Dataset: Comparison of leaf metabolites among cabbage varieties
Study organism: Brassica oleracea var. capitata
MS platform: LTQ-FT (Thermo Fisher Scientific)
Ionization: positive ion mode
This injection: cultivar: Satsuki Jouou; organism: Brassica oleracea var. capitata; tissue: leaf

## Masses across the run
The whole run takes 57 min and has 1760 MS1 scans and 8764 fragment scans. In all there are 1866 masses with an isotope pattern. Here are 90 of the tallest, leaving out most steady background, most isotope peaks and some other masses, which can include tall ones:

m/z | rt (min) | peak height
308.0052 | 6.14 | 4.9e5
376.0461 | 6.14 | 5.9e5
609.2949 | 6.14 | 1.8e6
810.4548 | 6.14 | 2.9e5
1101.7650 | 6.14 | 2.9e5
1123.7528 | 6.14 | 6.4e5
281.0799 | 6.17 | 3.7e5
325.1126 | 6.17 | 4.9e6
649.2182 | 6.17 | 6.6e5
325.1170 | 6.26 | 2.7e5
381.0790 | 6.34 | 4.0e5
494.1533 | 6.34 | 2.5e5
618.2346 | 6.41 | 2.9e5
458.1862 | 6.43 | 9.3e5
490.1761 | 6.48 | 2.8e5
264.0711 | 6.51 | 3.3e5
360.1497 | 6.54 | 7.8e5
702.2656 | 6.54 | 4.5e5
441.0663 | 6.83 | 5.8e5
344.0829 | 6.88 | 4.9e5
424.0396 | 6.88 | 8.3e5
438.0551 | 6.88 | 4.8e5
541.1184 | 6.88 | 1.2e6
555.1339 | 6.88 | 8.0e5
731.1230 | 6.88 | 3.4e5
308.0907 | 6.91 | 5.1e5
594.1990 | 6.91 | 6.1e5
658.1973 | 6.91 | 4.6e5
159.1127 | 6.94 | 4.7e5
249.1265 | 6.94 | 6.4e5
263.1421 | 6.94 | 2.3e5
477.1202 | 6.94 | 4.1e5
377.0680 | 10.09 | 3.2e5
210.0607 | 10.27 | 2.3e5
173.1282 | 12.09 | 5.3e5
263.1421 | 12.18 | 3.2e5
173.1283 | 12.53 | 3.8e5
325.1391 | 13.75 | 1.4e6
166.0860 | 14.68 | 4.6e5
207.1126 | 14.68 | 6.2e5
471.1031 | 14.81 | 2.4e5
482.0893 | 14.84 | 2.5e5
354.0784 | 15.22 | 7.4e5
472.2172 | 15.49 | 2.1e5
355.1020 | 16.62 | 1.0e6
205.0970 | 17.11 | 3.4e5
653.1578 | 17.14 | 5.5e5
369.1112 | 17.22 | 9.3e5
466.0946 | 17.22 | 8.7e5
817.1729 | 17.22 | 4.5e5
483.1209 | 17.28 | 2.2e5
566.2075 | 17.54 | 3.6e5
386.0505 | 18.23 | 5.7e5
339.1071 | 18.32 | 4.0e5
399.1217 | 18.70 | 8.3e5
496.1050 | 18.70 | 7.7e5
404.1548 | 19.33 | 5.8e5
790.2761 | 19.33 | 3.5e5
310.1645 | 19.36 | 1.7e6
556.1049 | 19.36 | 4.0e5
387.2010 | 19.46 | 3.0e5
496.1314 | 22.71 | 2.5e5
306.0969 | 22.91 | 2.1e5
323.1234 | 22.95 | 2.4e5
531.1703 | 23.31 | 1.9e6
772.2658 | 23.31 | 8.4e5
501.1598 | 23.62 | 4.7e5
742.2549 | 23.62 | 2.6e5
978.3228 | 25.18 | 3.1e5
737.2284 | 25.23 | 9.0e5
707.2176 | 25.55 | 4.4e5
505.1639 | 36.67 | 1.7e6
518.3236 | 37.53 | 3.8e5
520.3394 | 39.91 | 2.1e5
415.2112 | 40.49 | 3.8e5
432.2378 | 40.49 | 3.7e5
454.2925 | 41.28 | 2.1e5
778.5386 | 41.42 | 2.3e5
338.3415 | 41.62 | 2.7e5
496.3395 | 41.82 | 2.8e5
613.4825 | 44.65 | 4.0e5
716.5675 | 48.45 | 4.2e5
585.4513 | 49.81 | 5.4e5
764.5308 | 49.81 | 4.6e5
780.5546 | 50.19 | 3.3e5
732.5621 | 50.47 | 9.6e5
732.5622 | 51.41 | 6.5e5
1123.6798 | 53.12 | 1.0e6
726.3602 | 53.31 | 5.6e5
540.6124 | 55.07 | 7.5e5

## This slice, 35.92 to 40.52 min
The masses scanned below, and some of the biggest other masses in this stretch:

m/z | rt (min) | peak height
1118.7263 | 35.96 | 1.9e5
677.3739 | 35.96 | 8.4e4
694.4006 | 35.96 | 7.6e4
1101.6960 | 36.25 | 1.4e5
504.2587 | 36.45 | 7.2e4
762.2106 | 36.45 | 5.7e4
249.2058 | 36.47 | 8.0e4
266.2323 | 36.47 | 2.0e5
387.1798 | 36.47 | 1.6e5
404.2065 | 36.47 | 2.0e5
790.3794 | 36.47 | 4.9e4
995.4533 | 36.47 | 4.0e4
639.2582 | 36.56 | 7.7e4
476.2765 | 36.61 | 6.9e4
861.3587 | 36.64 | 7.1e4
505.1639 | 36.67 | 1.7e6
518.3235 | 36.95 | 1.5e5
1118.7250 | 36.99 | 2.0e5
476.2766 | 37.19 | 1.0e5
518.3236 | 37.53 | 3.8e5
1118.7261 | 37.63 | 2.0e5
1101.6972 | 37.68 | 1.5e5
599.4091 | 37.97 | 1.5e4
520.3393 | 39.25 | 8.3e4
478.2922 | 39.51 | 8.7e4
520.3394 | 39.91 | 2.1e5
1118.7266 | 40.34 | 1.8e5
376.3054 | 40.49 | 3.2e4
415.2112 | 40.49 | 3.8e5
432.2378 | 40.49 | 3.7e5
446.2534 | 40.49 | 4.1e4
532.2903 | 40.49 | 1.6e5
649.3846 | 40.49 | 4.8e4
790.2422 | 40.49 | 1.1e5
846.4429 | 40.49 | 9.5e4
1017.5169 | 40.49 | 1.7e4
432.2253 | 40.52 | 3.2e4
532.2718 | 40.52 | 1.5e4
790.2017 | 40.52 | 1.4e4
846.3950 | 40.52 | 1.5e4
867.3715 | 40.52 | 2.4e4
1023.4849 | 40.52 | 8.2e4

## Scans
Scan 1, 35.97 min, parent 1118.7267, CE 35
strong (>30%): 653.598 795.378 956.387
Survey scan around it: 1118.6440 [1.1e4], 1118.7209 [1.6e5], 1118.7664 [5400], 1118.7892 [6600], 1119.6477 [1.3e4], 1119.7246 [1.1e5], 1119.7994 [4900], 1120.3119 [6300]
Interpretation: Best ion formula, uncertain: C60H96N9O11+. Another ion of the same compound would help confirm this.

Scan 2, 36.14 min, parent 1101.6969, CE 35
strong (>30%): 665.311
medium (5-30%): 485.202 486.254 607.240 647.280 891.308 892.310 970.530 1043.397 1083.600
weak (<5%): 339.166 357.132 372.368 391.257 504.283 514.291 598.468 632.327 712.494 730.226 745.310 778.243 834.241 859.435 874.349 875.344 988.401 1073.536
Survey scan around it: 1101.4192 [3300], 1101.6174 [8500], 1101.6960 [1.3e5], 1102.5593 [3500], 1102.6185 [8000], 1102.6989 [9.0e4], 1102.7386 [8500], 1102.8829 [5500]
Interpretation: [M+H]+ of C60H92N8O11; a weak lead is Aureobasidin A, CCC(C)C1NC(=O)C2CCCN2C(=O)C(Cc2ccccc2)N(C)C(=O)C(Cc2ccccc2)NC(=O)C(C(C)C)N(C)C(=O)C(C(C)CC)OC(=O)C(C(C)(C)O)N(C)C(=O)C(CC(C)C)NC(=O)C(C(C)C)N(C)C1=O or something close to it. A better scan would help confirm this.

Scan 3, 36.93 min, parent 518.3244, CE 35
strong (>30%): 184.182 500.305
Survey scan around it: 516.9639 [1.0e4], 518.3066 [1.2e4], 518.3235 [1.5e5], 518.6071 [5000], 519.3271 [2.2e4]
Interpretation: Best ion formula, uncertain: C26H49NO7P+. Likely class: Glycerophospholipids. A better scan would help confirm this.

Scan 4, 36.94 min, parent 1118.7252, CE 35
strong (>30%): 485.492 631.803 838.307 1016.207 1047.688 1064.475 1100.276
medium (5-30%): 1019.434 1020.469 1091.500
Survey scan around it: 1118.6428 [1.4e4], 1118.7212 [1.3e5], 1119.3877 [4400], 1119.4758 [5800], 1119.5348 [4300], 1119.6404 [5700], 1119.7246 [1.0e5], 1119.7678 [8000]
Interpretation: Best ion formula, uncertain: C60H96N9O11+. Another ion of the same compound would help confirm this. Some main peaks are unassigned, so the spectrum may be mixed.

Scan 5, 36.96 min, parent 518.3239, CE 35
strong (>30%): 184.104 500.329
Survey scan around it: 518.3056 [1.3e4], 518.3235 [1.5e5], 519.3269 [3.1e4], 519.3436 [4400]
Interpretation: Best ion formula, uncertain: C26H49NO7P+. A better scan would help confirm this. Some main peaks are unassigned, so the spectrum may be mixed.

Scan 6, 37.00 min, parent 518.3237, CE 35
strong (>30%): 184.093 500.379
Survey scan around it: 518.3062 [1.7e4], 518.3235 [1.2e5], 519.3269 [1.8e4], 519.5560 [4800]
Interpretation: Best ion formula, uncertain: C26H49NO7P+. A better scan would help confirm this.

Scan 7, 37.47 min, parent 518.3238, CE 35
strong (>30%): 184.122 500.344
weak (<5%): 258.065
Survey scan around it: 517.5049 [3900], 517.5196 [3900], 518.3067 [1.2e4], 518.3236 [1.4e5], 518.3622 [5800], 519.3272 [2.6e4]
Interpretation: Best ion formula, uncertain: C26H49NO7P+. A better scan would help confirm this. Some main peaks are unassigned, so the spectrum may be mixed.

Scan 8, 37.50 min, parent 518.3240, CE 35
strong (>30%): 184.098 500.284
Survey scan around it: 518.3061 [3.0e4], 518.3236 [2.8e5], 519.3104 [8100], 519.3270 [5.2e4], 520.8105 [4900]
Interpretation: Best ion formula, uncertain: C26H49NO7P+. A better scan would help confirm this. Some main peaks are unassigned, so the spectrum may be mixed.

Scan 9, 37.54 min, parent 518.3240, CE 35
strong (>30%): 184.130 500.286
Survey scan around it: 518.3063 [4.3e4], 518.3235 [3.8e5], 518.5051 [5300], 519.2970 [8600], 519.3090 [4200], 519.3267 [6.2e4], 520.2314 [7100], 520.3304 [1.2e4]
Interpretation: Best ion formula, uncertain: C26H49NO7P+. A better scan would help confirm this.

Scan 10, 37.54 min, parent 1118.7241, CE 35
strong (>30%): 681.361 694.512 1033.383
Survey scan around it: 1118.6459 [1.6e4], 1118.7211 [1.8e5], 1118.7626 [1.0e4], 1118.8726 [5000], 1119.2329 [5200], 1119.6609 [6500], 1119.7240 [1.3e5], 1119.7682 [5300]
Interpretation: Best ion formula, uncertain: C60H96N9O11+. Another ion of the same compound would help confirm this. Some main peaks are unassigned, so the spectrum may be mixed.

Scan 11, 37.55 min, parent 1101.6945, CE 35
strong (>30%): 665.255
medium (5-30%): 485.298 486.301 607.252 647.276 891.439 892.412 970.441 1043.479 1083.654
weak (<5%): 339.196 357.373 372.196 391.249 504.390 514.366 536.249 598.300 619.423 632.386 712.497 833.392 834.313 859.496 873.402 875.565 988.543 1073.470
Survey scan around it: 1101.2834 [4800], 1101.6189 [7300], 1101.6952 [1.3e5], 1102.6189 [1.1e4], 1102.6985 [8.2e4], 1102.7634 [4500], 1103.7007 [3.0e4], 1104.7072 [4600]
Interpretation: [M+H]+ of C60H92N8O11; a weak lead is Aureobasidin A, CCC(C)C1NC(=O)C2CCCN2C(=O)C(Cc2ccccc2)N(C)C(=O)C(Cc2ccccc2)NC(=O)C(C(C)C)N(C)C(=O)C(C(C)CC)OC(=O)C(C(C)(C)O)N(C)C(=O)C(CC(C)C)NC(=O)C(C(C)C)N(C)C1=O or something close to it. A better scan would help confirm this.
Assigned peaks: m/z 665.255 C32H37N6O10+

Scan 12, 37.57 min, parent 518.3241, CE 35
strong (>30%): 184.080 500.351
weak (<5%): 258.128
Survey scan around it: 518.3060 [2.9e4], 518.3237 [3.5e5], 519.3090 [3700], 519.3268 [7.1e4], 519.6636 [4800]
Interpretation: Best ion formula, uncertain: C26H49NO7P+. A better scan would help confirm this. Some main peaks are unassigned, so the spectrum may be mixed.

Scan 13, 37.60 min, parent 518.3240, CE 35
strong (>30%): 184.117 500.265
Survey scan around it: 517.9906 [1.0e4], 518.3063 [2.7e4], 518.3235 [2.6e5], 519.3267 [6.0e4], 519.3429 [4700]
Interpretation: The ion is C26H49NO7P+. A better scan would help confirm this. Some main peaks are unassigned, so the spectrum may be mixed.

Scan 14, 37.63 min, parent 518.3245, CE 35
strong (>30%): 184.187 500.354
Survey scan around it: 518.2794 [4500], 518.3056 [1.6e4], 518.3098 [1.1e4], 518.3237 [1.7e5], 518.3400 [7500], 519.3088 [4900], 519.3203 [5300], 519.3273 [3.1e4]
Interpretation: The ion is C26H49NO7P+. A better scan would help confirm this. Some main peaks are unassigned, so the spectrum may be mixed.

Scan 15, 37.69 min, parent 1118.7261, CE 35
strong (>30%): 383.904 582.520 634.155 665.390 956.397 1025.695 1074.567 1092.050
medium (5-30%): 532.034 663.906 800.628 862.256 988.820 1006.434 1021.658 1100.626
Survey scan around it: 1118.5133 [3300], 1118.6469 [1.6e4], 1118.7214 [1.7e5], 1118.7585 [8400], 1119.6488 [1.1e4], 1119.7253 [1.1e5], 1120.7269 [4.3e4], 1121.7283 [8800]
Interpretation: Best ion formula, uncertain: C60H96N9O11+. Another ion of the same compound would help confirm this. Some main peaks are unassigned, so the spectrum may be mixed.

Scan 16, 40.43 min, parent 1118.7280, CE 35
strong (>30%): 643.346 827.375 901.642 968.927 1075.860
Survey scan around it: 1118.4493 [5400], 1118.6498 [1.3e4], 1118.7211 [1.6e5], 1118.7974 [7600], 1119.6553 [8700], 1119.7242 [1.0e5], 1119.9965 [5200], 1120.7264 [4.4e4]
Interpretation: Best ion formula, uncertain: C60H96N9O11+. Another ion of the same compound would help confirm this. Some main peaks are unassigned, so the spectrum may be mixed.

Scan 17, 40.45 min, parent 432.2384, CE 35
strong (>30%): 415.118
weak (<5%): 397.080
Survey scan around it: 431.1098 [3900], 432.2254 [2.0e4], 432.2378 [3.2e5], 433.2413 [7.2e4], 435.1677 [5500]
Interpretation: Best ion formula, uncertain: C24H34NO6+. A better scan would help confirm this. Some main peaks are unassigned, so the spectrum may be mixed.

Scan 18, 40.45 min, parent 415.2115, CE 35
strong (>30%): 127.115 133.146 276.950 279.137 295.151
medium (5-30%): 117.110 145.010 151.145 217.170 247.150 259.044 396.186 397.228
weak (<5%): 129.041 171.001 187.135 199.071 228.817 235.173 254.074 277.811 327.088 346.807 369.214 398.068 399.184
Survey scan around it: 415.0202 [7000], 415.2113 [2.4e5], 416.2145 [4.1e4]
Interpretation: Best ion formula, uncertain: C24H31O6+. Another ion of the same compound would help confirm this. Some main peaks are unassigned, so the spectrum may be mixed.

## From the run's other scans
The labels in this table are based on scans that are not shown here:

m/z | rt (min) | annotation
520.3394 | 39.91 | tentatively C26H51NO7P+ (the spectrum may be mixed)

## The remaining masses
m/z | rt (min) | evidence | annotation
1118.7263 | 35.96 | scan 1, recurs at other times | tentatively C60H96N9O11+ (perhaps background, or a peak's tail)
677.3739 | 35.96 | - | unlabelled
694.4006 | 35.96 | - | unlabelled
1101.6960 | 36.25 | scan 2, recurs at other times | tentatively Aureobasidin A or an isomer, C60H92N8O11 [M+H]+ (perhaps background, or a peak's tail)
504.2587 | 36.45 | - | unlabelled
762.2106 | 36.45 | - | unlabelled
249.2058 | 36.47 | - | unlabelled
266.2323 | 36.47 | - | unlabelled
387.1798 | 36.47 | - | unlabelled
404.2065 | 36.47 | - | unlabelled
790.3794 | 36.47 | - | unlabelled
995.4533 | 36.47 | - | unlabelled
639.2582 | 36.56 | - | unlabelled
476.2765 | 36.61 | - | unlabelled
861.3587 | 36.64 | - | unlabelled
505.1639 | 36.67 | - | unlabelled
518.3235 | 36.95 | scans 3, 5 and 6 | tentatively C26H49NO7P+
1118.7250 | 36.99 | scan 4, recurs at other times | tentatively C60H96N9O11+ (the spectrum may be mixed) (perhaps background, or a peak's tail)
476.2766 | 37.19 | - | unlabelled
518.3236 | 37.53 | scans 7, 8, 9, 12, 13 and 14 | tentatively C26H49NO7P+ (the spectrum may be mixed)
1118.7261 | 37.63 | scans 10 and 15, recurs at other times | tentatively C60H96N9O11+ (the spectrum may be mixed) (perhaps background, or a peak's tail)
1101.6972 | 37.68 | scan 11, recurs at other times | tentatively Aureobasidin A or an isomer, C60H92N8O11 [M+H]+ (perhaps background, or a peak's tail)
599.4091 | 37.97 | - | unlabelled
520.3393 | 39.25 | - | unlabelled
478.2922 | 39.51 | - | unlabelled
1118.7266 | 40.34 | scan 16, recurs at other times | tentatively C60H96N9O11+ (the spectrum may be mixed) (perhaps background, or a peak's tail)
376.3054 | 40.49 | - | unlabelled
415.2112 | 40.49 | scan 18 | tentatively C24H31O6+ (the spectrum may be mixed), which with 846.4429 and 867.3715 fits [M+H]+ of C24H30O6
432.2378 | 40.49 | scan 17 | tentatively C24H34NO6+ (the spectrum may be mixed)
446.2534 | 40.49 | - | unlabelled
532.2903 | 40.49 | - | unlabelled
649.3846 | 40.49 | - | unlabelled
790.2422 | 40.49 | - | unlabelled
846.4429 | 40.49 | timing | probably [2M+NH4]+ of the molecule that gives 415.2112 (tentatively C24H30O6)
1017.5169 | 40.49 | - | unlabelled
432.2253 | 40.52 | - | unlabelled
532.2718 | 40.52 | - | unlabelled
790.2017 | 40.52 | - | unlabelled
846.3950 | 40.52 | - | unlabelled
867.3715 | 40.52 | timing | probably [2M+K]+ of the molecule that gives 415.2112 (tentatively C24H30O6)
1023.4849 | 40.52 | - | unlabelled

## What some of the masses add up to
- At 40.49 min, 3 masses probably come from one molecule, C24H30O6: 415.2112 [M+H]+, 846.4429 [2M+NH4]+ and 867.3715 [2M+K]+.